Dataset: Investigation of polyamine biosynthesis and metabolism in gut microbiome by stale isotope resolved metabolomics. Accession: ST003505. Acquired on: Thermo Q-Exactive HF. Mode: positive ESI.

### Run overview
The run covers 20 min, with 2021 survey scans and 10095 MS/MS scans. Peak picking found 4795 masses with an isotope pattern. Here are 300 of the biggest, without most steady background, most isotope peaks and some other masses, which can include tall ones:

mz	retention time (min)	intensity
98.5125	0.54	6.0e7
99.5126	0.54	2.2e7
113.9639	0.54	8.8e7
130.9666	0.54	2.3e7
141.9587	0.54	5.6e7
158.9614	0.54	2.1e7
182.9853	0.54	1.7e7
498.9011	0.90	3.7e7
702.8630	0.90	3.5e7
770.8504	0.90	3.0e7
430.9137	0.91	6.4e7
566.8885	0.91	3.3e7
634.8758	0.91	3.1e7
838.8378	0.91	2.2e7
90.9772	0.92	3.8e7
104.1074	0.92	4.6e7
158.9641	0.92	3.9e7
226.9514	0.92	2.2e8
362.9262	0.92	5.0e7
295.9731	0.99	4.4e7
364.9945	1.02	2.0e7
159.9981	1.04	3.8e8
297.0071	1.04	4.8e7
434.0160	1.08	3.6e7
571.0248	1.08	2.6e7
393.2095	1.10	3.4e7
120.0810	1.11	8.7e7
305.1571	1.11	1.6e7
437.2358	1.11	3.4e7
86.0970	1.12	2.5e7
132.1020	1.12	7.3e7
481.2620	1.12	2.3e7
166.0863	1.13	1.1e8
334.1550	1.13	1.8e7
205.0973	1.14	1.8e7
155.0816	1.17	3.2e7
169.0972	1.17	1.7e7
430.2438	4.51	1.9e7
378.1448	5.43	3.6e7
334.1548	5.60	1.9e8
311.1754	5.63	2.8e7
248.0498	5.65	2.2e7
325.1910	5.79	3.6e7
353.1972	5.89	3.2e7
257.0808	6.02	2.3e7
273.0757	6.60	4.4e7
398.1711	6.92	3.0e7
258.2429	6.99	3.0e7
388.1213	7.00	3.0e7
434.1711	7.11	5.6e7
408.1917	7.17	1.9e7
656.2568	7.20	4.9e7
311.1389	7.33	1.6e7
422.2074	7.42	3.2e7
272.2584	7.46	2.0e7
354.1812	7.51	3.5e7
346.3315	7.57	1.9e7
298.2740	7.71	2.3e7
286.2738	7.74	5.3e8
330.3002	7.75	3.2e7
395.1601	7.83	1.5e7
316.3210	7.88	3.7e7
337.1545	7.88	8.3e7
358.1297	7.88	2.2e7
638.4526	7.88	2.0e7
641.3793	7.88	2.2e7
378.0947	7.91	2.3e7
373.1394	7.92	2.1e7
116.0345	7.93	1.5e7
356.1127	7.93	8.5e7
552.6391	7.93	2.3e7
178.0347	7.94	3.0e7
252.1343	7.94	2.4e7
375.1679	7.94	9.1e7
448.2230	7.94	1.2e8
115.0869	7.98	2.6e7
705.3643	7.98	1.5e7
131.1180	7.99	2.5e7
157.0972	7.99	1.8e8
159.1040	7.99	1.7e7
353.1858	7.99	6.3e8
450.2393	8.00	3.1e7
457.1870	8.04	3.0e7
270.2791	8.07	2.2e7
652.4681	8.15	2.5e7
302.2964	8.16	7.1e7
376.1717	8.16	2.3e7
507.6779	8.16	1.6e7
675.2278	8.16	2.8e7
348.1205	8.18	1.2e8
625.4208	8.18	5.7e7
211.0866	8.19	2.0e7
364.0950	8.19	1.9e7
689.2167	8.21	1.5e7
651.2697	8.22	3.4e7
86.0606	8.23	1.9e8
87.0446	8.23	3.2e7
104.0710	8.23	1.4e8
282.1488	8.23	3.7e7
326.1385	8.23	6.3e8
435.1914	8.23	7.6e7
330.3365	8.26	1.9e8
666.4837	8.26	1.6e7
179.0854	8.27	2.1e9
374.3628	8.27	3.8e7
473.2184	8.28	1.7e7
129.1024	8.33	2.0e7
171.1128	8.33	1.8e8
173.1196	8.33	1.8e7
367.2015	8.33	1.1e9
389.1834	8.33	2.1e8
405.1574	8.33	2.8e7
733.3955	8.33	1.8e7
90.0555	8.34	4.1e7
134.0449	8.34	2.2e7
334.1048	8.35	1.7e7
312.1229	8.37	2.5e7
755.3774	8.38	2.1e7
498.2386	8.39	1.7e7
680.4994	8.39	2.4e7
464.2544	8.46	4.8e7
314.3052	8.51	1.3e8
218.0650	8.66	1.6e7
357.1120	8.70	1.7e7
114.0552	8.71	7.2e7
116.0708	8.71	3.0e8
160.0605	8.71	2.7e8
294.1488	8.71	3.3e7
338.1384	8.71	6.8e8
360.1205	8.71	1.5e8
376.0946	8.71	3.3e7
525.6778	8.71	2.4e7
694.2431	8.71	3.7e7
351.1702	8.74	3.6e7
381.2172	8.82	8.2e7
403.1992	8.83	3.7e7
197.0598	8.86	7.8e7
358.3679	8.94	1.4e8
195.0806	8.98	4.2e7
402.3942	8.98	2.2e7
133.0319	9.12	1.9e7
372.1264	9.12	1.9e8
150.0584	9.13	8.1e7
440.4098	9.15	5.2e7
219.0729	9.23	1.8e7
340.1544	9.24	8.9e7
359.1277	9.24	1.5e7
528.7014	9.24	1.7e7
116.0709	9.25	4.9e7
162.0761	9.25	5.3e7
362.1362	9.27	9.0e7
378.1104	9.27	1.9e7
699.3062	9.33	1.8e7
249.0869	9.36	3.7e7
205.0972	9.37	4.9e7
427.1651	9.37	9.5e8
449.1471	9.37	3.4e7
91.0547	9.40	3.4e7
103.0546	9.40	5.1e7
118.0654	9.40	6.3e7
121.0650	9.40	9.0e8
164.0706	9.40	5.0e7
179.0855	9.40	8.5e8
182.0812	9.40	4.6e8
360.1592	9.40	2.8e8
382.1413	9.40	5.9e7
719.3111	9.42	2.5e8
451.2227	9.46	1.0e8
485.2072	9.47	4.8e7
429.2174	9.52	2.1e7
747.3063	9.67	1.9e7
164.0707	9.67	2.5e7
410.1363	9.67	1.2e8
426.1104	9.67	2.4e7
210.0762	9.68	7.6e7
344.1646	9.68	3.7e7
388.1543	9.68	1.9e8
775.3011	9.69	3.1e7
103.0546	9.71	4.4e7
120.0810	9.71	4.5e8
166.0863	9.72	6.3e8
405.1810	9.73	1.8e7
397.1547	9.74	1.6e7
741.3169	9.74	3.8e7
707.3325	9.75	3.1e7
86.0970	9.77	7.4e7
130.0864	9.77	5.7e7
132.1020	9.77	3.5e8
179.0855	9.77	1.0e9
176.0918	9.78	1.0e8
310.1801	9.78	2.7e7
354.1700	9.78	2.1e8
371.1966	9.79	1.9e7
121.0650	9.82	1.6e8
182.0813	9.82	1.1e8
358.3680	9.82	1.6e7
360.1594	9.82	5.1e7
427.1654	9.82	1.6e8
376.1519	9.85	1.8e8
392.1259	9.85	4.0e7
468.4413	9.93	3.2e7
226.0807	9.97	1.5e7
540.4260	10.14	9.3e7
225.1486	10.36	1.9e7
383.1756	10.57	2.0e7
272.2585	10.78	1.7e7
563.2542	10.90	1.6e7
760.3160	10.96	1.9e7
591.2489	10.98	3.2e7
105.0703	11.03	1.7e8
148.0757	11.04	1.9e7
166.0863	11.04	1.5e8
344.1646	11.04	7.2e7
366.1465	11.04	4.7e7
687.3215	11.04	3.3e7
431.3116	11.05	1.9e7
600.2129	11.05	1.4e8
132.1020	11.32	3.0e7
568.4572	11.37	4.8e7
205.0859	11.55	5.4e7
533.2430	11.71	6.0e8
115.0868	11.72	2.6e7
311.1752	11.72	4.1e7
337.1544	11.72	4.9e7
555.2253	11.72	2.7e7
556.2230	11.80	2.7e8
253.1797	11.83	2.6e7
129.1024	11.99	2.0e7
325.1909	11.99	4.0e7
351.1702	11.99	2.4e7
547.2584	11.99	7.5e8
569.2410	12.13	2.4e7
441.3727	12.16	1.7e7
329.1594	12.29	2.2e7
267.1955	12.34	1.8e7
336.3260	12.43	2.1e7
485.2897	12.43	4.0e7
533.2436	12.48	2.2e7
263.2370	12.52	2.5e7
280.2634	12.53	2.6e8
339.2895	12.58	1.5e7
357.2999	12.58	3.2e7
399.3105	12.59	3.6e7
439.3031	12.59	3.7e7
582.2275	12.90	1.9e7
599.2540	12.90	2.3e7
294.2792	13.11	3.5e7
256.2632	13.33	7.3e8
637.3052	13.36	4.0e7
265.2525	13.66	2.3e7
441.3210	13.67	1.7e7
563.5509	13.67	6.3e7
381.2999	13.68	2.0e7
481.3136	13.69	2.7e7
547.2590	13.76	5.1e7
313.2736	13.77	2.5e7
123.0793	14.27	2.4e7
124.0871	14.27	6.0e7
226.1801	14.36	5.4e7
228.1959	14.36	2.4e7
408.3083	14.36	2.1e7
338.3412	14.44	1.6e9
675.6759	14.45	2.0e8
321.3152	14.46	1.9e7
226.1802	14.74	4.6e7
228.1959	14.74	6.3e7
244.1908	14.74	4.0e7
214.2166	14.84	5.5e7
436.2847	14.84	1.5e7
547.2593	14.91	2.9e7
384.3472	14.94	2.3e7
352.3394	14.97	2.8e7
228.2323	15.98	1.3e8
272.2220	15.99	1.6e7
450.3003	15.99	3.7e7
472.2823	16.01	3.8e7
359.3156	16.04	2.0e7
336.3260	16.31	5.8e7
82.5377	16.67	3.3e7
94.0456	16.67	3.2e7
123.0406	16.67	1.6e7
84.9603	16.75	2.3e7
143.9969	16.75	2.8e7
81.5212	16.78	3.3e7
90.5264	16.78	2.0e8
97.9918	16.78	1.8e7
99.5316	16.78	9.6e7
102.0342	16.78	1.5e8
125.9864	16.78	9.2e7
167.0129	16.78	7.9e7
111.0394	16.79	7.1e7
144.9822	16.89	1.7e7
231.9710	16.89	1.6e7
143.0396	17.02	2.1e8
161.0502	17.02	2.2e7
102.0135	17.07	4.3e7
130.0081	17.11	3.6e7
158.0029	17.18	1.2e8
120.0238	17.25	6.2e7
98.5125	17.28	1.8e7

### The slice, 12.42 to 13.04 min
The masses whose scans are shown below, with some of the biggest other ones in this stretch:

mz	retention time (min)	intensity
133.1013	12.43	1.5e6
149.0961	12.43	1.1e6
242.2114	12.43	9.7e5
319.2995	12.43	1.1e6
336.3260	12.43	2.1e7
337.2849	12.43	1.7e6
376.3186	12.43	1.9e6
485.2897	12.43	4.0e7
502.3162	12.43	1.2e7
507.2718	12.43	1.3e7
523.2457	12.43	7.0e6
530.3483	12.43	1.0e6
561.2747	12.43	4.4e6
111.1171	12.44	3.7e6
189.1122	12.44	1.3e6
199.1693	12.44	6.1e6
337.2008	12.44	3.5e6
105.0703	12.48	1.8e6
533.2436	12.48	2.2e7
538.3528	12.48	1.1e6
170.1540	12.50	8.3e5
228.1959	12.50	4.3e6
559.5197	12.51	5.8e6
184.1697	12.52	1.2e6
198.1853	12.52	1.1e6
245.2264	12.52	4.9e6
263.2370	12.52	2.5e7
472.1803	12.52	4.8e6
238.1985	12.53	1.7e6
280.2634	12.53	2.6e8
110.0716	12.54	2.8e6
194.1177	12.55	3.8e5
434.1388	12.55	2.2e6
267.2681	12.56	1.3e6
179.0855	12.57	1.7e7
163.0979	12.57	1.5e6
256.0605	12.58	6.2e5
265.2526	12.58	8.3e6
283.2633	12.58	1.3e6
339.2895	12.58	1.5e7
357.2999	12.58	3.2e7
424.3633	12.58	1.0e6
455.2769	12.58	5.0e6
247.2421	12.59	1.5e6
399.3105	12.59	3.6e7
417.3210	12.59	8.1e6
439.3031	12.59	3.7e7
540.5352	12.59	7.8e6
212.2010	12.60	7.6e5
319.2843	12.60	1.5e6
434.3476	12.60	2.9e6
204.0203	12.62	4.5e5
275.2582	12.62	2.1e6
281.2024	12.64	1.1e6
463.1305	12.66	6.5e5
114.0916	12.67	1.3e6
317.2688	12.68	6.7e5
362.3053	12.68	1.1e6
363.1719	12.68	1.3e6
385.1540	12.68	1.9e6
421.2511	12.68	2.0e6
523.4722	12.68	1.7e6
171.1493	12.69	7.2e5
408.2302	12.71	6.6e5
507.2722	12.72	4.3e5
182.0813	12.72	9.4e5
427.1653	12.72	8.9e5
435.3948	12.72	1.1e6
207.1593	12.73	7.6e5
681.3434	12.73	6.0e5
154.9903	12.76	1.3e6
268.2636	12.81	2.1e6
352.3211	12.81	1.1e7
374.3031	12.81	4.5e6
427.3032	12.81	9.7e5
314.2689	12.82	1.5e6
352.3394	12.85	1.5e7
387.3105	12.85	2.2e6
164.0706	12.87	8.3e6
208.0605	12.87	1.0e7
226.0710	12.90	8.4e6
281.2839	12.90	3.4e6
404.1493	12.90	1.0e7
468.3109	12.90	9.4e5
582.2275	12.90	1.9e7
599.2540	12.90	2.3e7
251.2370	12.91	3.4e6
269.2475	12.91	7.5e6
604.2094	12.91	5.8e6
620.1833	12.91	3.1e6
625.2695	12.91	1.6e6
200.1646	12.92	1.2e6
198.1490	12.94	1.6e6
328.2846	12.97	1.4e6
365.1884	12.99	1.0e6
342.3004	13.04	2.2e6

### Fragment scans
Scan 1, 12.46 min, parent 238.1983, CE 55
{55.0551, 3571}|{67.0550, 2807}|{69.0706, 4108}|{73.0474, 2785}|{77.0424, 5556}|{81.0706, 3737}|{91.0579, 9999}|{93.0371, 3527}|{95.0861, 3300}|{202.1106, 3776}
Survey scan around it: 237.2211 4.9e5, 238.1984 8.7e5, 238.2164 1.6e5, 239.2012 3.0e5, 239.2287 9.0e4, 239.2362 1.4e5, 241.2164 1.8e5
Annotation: Unassigned.

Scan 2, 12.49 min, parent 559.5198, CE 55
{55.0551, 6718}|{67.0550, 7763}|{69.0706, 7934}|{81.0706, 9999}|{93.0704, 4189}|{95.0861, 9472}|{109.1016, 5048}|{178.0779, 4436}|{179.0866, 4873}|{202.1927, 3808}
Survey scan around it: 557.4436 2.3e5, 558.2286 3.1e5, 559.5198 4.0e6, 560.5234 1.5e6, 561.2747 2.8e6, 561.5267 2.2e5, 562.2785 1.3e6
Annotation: The ion is C36H67N2O2+. Estimated probability 0.95.
Fragment ions: 179.0866: C14H11+; 109.1016: C8H13+; 95.0861: C7H11+; 93.0704: C7H9+; 81.0706: C6H9+; 69.0706: C5H9+; 67.0550: C5H7+; 55.0551: C4H7+

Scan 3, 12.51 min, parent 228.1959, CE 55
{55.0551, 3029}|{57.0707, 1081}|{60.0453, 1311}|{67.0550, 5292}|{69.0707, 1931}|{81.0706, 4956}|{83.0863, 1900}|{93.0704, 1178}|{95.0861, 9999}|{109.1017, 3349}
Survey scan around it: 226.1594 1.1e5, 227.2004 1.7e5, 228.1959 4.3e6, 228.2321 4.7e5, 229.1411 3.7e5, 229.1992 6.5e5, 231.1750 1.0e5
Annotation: The ion is C13H26NO2+. Estimated probability 1.00.
Fragment ions: 109.1017: C8H13+; 95.0861: C7H11+; 93.0704: C7H9+; 83.0863: C6H11+; 81.0706: C6H9+; 69.0707: C5H9+; 67.0550: C5H7+; 60.0453: C2H6NO+; 57.0707: C4H9+; 55.0551: C4H7+
Ranked candidates for C13H25NO2 [M+H]+: 13-aminotridec-8-enoic acid, NCCCCC=CCCCCCCC(=O)O, p=0.12; 12-oxotridecanamide, CC(=O)CCCCCCCCCCC(N)=O, p=0.12; none of these, p=0.76

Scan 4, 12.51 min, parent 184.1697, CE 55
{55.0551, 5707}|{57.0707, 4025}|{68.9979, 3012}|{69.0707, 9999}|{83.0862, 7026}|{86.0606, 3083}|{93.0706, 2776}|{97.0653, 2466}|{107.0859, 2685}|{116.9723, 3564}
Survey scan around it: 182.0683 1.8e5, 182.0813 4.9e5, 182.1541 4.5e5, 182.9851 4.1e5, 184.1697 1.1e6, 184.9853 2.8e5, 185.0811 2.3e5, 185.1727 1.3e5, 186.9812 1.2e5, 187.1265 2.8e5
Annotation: Ion C11H22NO+, likely [M+H]+ of C11H21NO; structure open. Estimated probability 0.79.
Fragment ions: 107.0859: C8H11+; 97.0653: C6H9O+; 93.0706: C7H9+; 86.0606: C4H8NO+; 83.0862: C6H11+; 69.0707: C5H9+; 57.0707: C4H9+; 55.0551: C4H7+

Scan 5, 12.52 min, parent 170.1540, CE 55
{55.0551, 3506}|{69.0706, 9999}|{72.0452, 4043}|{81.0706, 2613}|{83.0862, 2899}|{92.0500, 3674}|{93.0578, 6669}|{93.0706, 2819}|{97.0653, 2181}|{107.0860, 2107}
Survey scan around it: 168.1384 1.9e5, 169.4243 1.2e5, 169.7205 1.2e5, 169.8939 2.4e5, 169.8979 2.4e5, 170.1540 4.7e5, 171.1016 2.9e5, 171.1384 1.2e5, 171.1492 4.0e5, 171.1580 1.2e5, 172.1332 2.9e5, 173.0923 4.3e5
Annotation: Ion C10H20NO+, likely [M+H]+ of C10H19NO; structure open. Estimated probability 0.78. The spectrum may be mixed.
Fragment ions: 107.0860: C8H11+; 97.0653: C6H9O+; 93.0706: C7H9+; 83.0862: C6H11+; 81.0706: C6H9+; 72.0452: C3H6NO+; 69.0706: C5H9+; 55.0551: C4H7+

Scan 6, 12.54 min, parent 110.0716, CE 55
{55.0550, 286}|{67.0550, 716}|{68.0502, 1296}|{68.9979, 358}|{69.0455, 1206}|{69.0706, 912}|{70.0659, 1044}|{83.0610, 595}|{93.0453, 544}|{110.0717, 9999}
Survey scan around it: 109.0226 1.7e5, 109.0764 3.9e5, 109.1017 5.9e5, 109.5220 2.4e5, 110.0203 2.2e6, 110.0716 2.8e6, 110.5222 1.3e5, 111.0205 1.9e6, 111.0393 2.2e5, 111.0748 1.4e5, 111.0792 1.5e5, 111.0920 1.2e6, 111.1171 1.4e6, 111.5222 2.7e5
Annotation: The ion is C5H8N3+. Estimated probability 1.00.
Fragment ions: 110.0717: C5H8N3+ precursor; 93.0453: C5H5N2+; 83.0610: C4H7N2+; 70.0659: C4H8N+; 69.0455: C3H5N2+; 68.0502: C4H6N+; 55.0550: C4H7+

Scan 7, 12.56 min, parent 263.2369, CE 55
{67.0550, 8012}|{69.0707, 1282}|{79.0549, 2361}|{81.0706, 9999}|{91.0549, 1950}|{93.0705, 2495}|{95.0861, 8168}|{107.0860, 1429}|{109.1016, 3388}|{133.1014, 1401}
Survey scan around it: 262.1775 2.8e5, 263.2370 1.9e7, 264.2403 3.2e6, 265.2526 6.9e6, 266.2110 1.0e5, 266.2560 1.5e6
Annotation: The ion is C18H31O+. Estimated probability 1.00. Likely class: Fatty Acyls.
Fragment ions: 133.1014: C10H13+; 109.1016: C8H13+; 107.0860: C8H11+; 95.0861: C7H11+; 93.0705: C7H9+; 91.0549: C7H7+; 81.0706: C6H9+; 79.0549: C6H7+; 69.0707: C5H9+; 67.0550: C5H7+

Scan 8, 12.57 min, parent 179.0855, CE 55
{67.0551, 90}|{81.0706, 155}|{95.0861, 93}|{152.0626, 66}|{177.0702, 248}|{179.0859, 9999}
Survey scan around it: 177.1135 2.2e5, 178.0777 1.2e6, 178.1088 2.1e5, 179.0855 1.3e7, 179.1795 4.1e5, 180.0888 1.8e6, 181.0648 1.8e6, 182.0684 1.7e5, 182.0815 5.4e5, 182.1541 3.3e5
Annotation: The ion is C14H11+. May be an in-source fragment.

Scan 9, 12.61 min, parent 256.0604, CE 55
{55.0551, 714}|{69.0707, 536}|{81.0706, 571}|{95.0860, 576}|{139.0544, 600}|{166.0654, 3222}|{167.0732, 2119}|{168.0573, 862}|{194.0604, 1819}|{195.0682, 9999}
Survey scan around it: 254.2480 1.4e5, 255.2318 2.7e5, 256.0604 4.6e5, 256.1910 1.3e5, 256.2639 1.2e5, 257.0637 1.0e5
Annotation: Tentative composition C14H10NO4+. Estimated probability 0.58.
Fragment ions: 195.0682: C13H9NO+•; 194.0604: C13H8NO+; 167.0732: C12H9N+•; 166.0654: C12H8N+; 139.0544: C11H7+

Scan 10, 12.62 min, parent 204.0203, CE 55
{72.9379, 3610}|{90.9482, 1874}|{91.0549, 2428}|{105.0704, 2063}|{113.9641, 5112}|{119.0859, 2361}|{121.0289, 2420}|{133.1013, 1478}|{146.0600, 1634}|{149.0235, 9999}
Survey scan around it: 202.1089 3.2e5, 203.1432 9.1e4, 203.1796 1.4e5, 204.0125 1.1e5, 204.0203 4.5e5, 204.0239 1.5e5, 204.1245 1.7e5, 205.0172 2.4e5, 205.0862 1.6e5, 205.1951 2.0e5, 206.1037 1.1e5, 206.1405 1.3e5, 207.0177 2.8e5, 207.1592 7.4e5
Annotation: No annotation.

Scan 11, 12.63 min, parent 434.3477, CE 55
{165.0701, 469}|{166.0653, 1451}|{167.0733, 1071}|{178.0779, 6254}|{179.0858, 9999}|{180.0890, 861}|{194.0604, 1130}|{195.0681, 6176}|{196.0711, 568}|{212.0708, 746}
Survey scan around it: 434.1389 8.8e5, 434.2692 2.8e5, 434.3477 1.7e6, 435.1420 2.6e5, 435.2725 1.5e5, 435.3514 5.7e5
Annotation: The ion is C23H48NO6+. Another ion of the same compound would help confirm this.

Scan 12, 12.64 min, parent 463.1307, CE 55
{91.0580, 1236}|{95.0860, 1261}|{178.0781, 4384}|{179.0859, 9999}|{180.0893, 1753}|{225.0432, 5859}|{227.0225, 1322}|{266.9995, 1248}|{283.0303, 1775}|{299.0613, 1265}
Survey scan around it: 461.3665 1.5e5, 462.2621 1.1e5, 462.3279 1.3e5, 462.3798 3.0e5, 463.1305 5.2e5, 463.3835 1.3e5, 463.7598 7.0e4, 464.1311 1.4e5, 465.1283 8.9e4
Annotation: Reads as siloxane background ion. Estimated probability 0.56.

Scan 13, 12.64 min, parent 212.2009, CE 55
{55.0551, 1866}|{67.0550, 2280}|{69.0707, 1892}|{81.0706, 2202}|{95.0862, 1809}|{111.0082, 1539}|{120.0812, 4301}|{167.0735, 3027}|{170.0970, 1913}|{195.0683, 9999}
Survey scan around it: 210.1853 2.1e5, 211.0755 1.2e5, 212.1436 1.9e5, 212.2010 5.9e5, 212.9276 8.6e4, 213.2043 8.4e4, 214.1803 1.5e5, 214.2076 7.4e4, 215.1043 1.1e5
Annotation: Tentative composition C13H26NO+. This spectrum alone may not be enough to confirm it. Much of the strong signal is not assigned to this ion.

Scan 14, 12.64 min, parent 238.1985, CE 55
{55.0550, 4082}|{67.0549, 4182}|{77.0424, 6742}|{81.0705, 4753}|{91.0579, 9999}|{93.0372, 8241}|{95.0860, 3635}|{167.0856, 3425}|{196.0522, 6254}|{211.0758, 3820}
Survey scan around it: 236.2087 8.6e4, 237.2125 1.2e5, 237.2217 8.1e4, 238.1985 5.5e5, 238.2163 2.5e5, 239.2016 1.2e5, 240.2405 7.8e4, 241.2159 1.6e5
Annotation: Unknown.

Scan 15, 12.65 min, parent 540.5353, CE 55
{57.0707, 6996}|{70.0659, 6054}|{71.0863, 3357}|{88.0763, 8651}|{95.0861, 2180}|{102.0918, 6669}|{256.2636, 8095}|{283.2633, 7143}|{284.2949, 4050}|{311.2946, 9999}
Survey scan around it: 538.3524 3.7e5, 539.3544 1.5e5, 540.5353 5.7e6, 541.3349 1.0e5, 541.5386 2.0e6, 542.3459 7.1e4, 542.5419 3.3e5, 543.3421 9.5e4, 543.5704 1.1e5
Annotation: The ion is C34H70NO3+. Estimated probability 0.95.
Fragment ions: 102.0918: C5H12NO+; 95.0861: C7H11+; 88.0763: C4H10NO+; 71.0863: C5H11+; 70.0659: C4H8N+; 57.0707: C4H9+

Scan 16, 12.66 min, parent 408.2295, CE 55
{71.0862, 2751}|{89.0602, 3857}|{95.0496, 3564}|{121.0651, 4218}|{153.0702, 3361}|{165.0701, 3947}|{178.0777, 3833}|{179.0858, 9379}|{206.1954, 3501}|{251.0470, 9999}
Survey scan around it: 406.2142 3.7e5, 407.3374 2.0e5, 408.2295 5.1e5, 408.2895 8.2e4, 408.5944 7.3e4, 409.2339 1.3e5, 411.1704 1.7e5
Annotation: The ion is C22H35NO4P+. A better scan would help confirm this. Estimated probability 0.93.
Fragment ions: 251.0470: C12H12O4P+; 179.0858: C14H11+; 178.0777: C14H10+•; 165.0701: C13H9+; 153.0702: C12H9+; 121.0651: C8H9O+; 95.0496: C6H7O+; 71.0862: C5H11+

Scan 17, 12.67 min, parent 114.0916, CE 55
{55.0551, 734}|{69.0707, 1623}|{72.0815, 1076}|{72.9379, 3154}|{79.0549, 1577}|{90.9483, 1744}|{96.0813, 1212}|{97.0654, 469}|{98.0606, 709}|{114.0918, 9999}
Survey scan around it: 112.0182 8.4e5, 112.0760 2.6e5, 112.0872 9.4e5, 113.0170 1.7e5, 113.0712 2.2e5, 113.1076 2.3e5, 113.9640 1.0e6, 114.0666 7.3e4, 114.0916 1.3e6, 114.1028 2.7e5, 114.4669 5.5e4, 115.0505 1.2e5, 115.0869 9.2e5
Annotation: Ion C6H12NO+, likely [M+H]+ of C6H11NO; structure open. Estimated probability 0.76. The spectrum may be mixed.
Fragment ions: 114.0918: C6H12NO+ precursor; 98.0606: C5H8NO+; 97.0654: C6H9O+; 96.0813: C6H10N+; 79.0549: C6H7+; 72.0815: C4H10N+; 69.0707: C5H9+; 55.0551: C4H7+
Ranked candidates: Caprolactam, OC1=NCCCCC1 as [M+H]+, p=0.12; Aminocaproic acid, NCCCCCC(=O)O as [M+H-H2O]+, p=0.04; Leucine, CC(C)CC(N)C(=O)O as [M+H-H2O]+, p=0.04; 3-iminohexan-2-one, CCCC(=N)C(C)=O as [M+H]+, p=0.03; none of these, p=0.77

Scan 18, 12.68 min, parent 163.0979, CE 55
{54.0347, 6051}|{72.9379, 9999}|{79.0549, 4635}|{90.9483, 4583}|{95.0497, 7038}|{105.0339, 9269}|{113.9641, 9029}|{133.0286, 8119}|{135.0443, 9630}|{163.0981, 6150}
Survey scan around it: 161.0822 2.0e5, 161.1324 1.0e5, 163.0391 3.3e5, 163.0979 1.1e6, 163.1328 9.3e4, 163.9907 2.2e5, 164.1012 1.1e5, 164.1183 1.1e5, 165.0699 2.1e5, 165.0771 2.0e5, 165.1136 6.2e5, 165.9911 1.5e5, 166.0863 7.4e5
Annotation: The ion is C8H11N4+. Much of the strong signal is not assigned to this ion.

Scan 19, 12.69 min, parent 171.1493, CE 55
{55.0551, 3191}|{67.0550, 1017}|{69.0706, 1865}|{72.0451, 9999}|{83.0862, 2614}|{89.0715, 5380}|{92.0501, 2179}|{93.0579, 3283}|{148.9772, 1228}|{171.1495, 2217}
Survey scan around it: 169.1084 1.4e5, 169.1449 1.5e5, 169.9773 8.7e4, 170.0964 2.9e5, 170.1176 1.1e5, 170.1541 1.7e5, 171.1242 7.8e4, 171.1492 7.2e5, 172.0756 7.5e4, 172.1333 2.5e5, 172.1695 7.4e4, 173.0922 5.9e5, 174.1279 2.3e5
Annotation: Ion C9H19N2O+, likely [M+H]+ of C9H18N2O; structure open. Estimated probability 0.87.
Fragment ions: 171.1495: C9H19N2O+ precursor; 93.0579: C6H7N+•; 92.0501: C6H6N+; 89.0715: C3H9N2O+; 83.0862: C6H11+; 72.0451: C3H6NO+; 69.0706: C5H9+; 67.0550: C5H7+; 55.0551: C4H7+
Ranked candidates for C9H18N2O [M+H]+: 3-Cyclohexyl-1,1-dimethylurea, CN(C)C(=O)NC1CCCCC1, p=0.17; none of these, p=0.83

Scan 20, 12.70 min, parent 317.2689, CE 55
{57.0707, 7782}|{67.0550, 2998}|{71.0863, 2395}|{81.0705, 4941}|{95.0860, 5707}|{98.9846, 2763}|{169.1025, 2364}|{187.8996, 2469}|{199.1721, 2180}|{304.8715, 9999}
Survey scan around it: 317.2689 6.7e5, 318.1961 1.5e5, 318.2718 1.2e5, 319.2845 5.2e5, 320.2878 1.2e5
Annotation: Tentative composition C18H37O4+.

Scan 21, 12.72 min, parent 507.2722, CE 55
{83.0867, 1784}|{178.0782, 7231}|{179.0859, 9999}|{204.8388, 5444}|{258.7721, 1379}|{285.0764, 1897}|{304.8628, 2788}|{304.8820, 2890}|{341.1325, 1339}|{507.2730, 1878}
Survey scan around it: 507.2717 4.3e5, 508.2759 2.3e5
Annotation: [M+Na]+ of C29H40O6; best candidate, uncertain: CCCc1ccc(C2OC(C(O)CO)C3OC(c4ccc(CCC)cc4)OC(CCC)C3O2)cc1. Another ion of the same compound would help confirm this. Estimated probability 0.56.
Fragment ions: 507.2730: C29H40NaO6+ precursor; 285.0764: C16H13O5+; 179.0859: C14H11+; 178.0782: C14H10+•; 83.0867: C6H11+

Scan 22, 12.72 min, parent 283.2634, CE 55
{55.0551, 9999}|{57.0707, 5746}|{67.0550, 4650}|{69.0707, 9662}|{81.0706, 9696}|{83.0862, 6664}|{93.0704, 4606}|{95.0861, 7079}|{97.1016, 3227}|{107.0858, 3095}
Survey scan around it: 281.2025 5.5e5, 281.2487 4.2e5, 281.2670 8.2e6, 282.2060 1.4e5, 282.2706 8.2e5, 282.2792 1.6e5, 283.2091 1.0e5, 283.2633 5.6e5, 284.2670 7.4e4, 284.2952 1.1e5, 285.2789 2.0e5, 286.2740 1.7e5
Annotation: Ion C18H35O2+, likely [M+H]+ of C18H34O2; structure open. A better scan would help confirm this. Estimated probability 0.82.
Fragment ions: 107.0858: C8H11+; 97.1016: C7H13+; 95.0861: C7H11+; 93.0704: C7H9+; 83.0862: C6H11+; 81.0706: C6H9+; 69.0707: C5H9+; 67.0550: C5H7+; 57.0707: C4H9+; 55.0551: C4H7+

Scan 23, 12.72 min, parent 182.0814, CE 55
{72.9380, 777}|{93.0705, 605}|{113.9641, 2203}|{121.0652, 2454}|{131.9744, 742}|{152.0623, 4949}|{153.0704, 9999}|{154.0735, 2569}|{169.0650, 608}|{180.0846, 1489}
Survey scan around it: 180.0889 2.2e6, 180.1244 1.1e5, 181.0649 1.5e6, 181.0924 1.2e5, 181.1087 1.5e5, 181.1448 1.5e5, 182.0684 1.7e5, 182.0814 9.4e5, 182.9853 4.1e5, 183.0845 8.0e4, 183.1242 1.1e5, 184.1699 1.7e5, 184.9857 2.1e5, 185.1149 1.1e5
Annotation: The ion is C9H12NO3+. Much of the strong signal is not assigned to this ion.

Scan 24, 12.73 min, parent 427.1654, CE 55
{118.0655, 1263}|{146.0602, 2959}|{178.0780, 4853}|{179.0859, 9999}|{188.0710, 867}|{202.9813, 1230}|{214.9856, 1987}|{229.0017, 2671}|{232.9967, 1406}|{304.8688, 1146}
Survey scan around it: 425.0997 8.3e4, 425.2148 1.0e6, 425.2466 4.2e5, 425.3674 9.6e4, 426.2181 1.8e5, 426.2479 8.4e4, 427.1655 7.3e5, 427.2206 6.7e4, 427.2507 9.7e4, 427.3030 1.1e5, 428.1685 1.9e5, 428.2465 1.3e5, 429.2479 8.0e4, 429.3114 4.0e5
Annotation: Likely O=C(NC(Cc1c[nH]c2ccccc12)C(=O)O)OCC1c2ccccc2-c2ccccc21 (C26H22N2O4, [M+H]+). Estimated probability 0.86. Likely class: Fluorenes.
Fragment ions: 188.0710: C11H10NO2+ (piece *C(Cc1c[nH]c2ccccc12)C(=O)O); 179.0859: C14H11+ (piece *CC1c2ccccc2-c2ccccc21); 178.0780: C14H10+•; 146.0602: C9H8NO+; 118.0655: C8H8N+ (piece *c1c[nH]c2ccccc12)
Ranked candidates for C26H22N2O4 [M+H]+: O=C(NC(Cc1c[nH]c2ccccc12)C(=O)O)OCC1c2ccccc2-c2ccccc21, p=0.86; none of these, p=0.14

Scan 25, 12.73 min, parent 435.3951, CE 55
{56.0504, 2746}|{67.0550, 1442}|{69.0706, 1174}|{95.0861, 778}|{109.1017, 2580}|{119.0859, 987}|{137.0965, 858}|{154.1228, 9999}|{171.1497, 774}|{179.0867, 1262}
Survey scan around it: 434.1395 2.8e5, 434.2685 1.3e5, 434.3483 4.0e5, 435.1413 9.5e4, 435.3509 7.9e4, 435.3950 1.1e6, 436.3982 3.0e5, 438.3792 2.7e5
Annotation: Fragments with one fitting formula: 171.1497 C9H19N2O+, 137.0965 C9H13O+, 119.0859 C9H11+, 109.1017 C8H13+, 95.0861 C7H11+, 69.0706 C5H9+, 67.0550 C5H7+.

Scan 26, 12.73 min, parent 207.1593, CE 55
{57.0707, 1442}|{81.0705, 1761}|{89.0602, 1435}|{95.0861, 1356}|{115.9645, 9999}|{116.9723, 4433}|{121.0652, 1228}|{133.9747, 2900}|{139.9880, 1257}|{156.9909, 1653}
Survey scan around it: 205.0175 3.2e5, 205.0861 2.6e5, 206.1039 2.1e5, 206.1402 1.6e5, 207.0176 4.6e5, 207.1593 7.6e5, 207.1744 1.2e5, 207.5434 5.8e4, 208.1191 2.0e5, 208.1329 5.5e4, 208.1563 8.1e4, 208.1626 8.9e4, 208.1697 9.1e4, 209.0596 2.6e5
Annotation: Tentative composition C10H23O4+. This spectrum alone may not be enough to confirm it. Much of the strong signal is not assigned to this ion.

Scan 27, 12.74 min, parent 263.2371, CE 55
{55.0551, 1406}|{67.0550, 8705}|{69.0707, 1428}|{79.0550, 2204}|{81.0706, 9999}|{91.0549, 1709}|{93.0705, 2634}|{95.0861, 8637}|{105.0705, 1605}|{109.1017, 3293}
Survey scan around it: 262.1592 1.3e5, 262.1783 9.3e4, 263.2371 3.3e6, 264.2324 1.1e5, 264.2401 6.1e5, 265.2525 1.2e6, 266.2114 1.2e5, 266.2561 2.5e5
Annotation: The ion is C18H31O+. Estimated probability 1.00. Likely class: Fatty Acyls.
Fragment ions: 109.1017: C8H13+; 105.0705: C8H9+; 95.0861: C7H11+; 93.0705: C7H9+; 91.0549: C7H7+; 81.0706: C6H9+; 79.0550: C6H7+; 69.0707: C5H9+; 67.0550: C5H7+; 55.0551: C4H7+

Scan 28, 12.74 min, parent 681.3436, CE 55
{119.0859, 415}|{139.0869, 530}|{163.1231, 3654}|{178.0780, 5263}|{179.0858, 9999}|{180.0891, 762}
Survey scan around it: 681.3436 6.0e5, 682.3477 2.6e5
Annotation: Candidate ion formulas, none certain: C35H47ClFN8O3+ 0.50; C34H47FN8O4P+ 0.50. If right, neutral C35H46ClFN8O3, [M+H]+. Under C35H47ClFN8O3+: fragments: 179.0858 C14H11+, 178.0780 C9H9FN3+, 163.1231 C10H15N2+, 139.0869 C7H11N2O+, 119.0859 C9H11+.

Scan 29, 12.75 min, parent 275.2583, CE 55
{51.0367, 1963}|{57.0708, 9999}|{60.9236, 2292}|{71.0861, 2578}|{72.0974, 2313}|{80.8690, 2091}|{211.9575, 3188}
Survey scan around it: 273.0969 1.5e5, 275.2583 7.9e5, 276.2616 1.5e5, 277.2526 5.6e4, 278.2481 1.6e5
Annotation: Tentative composition C16H35O3+. Estimated probability 0.64.
Fragment ions: 71.0861: C5H11+; 57.0708: C4H9+
Ranked candidates for C16H34O3 [M+H]+: 2-(2-dodecoxyethoxy)ethanol, CCCCCCCCCCCCOCCOCCO, p=0.27; none of these, p=0.73

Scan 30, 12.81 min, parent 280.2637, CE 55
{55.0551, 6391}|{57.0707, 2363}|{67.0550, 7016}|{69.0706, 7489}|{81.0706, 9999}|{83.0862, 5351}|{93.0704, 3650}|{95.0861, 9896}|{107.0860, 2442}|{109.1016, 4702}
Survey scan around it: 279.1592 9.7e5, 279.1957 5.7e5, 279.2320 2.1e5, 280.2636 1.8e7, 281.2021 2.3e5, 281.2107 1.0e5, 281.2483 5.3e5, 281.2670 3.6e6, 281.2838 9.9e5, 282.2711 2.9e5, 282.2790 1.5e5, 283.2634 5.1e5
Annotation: This mass peaks at the same time as that of scan 7, and together they fit one molecule, C18H30O, as [M+H]+ there and [M+NH4]+ here. Without that clue: Tentatively the lipid FA 18:2 amide (C18H33NO, [M+H]+). Estimated probability 0.65.
Fragment ions: 109.1016: C8H13+; 107.0860: C8H11+; 95.0861: C7H11+; 93.0704: C7H9+; 83.0862: C6H11+; 81.0706: C6H9+; 69.0706: C5H9+; 67.0550: C5H7+; 57.0707: C4H9+; 55.0551: C4H7+

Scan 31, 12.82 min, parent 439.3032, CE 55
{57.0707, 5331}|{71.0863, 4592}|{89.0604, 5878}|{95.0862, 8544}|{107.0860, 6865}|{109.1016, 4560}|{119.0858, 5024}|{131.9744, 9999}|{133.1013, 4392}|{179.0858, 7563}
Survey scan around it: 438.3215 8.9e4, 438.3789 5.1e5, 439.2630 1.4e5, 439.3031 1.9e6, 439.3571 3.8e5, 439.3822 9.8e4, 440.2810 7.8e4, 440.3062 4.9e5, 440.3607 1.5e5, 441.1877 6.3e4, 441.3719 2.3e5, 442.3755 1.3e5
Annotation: Comes out with scan 11, and together they fit one molecule, C23H44O6, as [M+NH4]+ there and [M+Na]+ here. The ion is then C23H44NaO6+.
Fragment ions: 133.1013: C10H13+; 119.0858: C9H11+; 109.1016: C8H13+; 107.0860: C8H11+; 95.0862: C7H11+; 71.0863: C5H11+; 57.0707: C4H9+

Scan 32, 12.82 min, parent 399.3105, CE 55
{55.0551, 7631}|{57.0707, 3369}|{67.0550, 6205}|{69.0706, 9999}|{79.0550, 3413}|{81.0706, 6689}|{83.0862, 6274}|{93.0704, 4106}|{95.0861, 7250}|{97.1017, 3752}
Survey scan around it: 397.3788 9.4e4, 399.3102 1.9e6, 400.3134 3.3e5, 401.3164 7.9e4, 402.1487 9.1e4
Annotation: Ion C23H43O5+, likely [M+H]+ of C23H42O5; structure open. Estimated probability 0.98. Likely class: Glycerolipids.
Fragment ions: 97.1017: C7H13+; 95.0861: C7H11+; 93.0704: C7H9+; 83.0862: C6H11+; 81.0706: C6H9+; 79.0550: C6H7+; 69.0706: C5H9+; 67.0550: C5H7+; 57.0707: C4H9+; 55.0551: C4H7+

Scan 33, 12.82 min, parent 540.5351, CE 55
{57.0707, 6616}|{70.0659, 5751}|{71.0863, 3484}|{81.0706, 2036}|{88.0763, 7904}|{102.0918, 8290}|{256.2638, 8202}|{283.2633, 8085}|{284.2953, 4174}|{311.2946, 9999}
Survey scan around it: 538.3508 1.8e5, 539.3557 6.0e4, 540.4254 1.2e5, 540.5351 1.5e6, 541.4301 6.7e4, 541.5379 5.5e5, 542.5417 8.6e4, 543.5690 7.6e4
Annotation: The ion is C34H70NO3+. Estimated probability 0.95. Likely class: Fatty Acyls.
Fragment ions: 284.2953: C18H38NO+; 256.2638: C16H34NO+; 102.0918: C5H12NO+; 88.0763: C4H10NO+; 81.0706: C6H9+; 71.0863: C5H11+; 70.0659: C4H8N+; 57.0707: C4H9+

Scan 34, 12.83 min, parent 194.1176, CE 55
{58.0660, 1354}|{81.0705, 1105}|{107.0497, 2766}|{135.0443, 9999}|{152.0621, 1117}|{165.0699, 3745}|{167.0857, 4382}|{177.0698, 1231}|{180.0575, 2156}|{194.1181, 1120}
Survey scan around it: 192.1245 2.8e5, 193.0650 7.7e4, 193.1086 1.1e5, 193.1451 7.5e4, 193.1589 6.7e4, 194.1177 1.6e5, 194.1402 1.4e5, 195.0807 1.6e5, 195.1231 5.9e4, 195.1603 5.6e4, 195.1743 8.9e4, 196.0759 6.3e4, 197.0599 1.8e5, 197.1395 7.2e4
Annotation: Mass differences fit C3H9N to 135.0443. Fragments with one fitting formula: 107.0497 C7H7O+, 81.0705 C6H9+.

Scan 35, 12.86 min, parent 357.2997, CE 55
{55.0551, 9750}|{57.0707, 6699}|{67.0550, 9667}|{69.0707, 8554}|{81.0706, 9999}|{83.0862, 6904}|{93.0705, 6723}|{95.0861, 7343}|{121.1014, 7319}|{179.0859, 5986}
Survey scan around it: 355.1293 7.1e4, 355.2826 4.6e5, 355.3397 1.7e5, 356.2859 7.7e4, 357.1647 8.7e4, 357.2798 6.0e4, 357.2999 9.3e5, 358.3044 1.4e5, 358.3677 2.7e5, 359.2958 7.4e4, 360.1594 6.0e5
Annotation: Fragments with one fitting formula: 121.1014 C9H13+, 95.0861 C7H11+, 93.0705 C7H9+, 83.0862 C6H11+, 81.0706 C6H9+, 67.0550 C5H7+.

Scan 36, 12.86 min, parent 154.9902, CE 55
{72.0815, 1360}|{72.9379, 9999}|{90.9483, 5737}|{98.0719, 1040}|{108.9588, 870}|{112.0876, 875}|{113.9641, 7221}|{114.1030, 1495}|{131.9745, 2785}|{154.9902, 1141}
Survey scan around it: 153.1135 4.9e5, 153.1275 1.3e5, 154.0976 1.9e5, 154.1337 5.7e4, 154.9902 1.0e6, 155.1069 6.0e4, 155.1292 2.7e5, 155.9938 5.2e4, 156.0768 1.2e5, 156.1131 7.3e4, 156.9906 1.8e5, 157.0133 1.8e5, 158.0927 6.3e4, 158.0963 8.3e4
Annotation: No annotation.

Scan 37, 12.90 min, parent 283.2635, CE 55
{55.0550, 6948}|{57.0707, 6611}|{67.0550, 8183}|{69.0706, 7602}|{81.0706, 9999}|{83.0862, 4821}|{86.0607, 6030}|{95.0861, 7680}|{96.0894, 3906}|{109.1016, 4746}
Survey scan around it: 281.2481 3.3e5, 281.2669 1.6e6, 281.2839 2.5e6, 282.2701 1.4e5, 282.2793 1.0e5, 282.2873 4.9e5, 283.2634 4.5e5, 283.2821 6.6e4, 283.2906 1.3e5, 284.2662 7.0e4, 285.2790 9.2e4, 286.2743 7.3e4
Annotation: Fragments with one fitting formula: 109.1016 C8H13+, 95.0861 C7H11+, 83.0862 C6H11+, 81.0706 C6H9+, 69.0706 C5H9+, 67.0550 C5H7+.

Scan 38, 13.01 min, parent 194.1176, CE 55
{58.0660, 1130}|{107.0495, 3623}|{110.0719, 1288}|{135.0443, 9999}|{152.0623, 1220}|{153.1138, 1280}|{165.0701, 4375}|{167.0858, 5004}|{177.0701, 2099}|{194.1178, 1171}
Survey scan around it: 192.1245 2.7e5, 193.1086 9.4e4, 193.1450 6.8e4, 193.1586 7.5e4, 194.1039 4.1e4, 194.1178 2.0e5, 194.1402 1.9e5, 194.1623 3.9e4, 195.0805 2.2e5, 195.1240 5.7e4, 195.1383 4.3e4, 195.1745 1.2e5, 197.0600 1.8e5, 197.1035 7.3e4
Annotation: The ion is C11H16NO2+. The spectrum may be mixed.

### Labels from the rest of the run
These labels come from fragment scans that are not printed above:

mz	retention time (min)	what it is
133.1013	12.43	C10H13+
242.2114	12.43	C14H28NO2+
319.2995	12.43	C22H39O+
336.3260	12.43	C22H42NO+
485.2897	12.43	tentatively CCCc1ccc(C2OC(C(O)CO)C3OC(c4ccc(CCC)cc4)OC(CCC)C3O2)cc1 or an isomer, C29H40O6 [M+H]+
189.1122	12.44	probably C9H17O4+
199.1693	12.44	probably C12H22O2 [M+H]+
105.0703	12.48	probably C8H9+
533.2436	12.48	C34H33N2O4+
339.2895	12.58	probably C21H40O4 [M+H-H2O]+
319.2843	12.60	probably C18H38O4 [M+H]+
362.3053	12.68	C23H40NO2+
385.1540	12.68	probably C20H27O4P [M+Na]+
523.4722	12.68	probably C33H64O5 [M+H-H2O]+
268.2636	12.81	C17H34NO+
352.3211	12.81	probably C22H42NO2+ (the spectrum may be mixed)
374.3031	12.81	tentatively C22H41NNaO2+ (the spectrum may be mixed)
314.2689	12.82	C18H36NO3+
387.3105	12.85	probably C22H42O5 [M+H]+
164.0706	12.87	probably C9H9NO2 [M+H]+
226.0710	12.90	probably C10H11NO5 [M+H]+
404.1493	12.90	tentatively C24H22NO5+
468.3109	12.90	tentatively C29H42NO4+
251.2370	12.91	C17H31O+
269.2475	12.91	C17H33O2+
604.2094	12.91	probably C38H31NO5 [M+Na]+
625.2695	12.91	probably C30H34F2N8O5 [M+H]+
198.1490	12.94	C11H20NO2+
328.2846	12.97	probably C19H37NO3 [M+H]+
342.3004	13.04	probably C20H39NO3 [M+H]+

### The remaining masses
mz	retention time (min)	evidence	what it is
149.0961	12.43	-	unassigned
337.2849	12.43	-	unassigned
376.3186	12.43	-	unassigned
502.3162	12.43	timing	probably [M+NH4]+ of the molecule that gives 485.2897 (C29H40O6)
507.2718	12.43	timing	probably [M+Na]+ of the molecule that gives 485.2897 (C29H40O6)
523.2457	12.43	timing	probably [M+K]+ of the molecule that gives 485.2897 (C29H40O6)
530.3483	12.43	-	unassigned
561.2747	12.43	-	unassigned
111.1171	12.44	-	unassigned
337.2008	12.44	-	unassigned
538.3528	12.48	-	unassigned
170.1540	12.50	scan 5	probably C10H19NO [M+H]+ (the spectrum may be mixed)
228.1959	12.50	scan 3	C13H26NO2+
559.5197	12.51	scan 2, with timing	probably [2M+H]+ of the molecule that gives 280.2634 (tentatively FA 18:2 amide)
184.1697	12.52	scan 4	probably C11H21NO [M+H]+
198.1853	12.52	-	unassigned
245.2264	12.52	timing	probably [M+H-H2O]+ of the molecule that gives 263.2370 (C18H30O)
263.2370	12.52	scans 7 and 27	C18H31O+, which with 245.2264 fits [M+H]+ of C18H30O
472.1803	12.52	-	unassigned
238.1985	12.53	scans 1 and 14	unassigned
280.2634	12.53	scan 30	tentatively FA 18:2 amide, C18H33NO [M+H]+
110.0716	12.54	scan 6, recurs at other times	C5H8N3+ (perhaps background, or a peak's tail)
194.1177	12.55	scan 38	probably C11H16NO2+ (the spectrum may be mixed)
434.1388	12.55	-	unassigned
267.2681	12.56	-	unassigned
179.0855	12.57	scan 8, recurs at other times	probably C14H11+ (perhaps background, or a peak's tail)
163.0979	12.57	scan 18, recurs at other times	probably C8H11N4+ (the spectrum may be mixed) (perhaps background, or a peak's tail)
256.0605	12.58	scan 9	tentatively C14H10NO4+
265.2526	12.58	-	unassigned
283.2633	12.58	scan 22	probably C18H34O2 [M+H]+
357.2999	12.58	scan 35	unassigned
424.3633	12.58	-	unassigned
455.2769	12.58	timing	probably [M+K]+ of the molecule that gives 439.3031 (C23H44O6)
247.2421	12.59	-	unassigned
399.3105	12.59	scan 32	probably C23H42O5 [M+H]+
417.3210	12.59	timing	probably [M+H]+ of the molecule that gives 439.3031 (C23H44O6)
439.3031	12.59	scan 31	probably C23H44O6 [M+Na]+
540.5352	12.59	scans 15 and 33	C34H70NO3+
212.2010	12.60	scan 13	tentatively C13H26NO+ (the spectrum may be mixed)
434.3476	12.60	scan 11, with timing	probably [M+NH4]+ of the molecule that gives 439.3031 (C23H44O6)
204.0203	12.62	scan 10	unassigned
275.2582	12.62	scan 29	tentatively C16H35O3+
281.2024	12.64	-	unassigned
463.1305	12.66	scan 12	probably a siloxane background ion
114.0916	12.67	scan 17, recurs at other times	probably C6H11NO [M+H]+ (the spectrum may be mixed) (perhaps background, or a peak's tail)
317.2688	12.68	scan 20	tentatively C18H37O4+
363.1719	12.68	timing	probably [M+H]+ of the molecule that gives 385.1540 (C20H27O4P)
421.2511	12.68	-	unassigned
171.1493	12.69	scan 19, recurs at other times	probably C9H18N2O [M+H]+ (perhaps background, or a peak's tail)
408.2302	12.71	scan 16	probably C22H35NO4P+
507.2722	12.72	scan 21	tentatively CCCc1ccc(C2OC(C(O)CO)C3OC(c4ccc(CCC)cc4)OC(CCC)C3O2)cc1, C29H40O6 [M+Na]+
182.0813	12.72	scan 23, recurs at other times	probably C9H12NO3+ (the spectrum may be mixed) (perhaps background, or a peak's tail)
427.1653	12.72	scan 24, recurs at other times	likely O=C(NC(Cc1c[nH]c2ccccc12)C(=O)O)OCC1c2ccccc2-c2ccccc21, C26H22N2O4 [M+H]+ (perhaps background, or a peak's tail)
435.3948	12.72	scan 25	unassigned
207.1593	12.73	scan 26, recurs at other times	tentatively C10H23O4+ (the spectrum may be mixed) (perhaps background, or a peak's tail)
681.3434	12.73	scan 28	unassigned
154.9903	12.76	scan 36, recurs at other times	unassigned (perhaps background, or a peak's tail)
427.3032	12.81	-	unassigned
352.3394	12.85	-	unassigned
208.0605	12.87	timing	probably [M+H-H2O]+ of the molecule that gives 226.0710 (C10H11NO5)
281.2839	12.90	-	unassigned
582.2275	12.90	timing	probably [M+H]+ of the molecule that gives 604.2094 (C38H31NO5)
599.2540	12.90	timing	probably [M+NH4]+ of the molecule that gives 604.2094 (C38H31NO5)
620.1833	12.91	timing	probably [M+K]+ of the molecule that gives 604.2094 (C38H31NO5)
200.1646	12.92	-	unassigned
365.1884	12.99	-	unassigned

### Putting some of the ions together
- At 12.43 min, 4 masses probably come from one molecule, tentatively CCCc1ccc(C2OC(C(O)CO)C3OC(c4ccc(CCC)cc4)OC(CCC)C3O2)cc1 or an isomer (C29H40O6): 485.2897 [M+H]+, 507.2718 [M+Na]+, 502.3162 [M+NH4]+ and 523.2457 [M+K]+.
- At 12.52 min, 2 masses probably come from one molecule, C18H30O: 263.2370 [M+H]+ and 245.2264 [M+H-H2O]+.
- At 12.53 min, 2 masses probably come from one molecule, tentatively FA 18:2 amide (C18H33NO): 280.2634 [M+H]+ and 559.5197 [2M+H]+.
- At 12.59 min, 4 masses probably come from one molecule, C23H44O6: 439.3031 [M+Na]+, 417.3210 [M+H]+, 434.3476 [M+NH4]+ and 455.2769 [M+K]+.
- At 12.68 min, 2 masses probably come from one molecule, C20H27O4P: 385.1540 [M+Na]+ and 363.1719 [M+H]+.
- At 12.90 min, 2 masses probably come from one molecule, C10H11NO5: 226.0710 [M+H]+ and 208.0605 [M+H-H2O]+.
- At 12.91 min, 4 masses probably come from one molecule, C38H31NO5: 604.2094 [M+Na]+, 582.2275 [M+H]+, 599.2540 [M+NH4]+ and 620.1833 [M+K]+.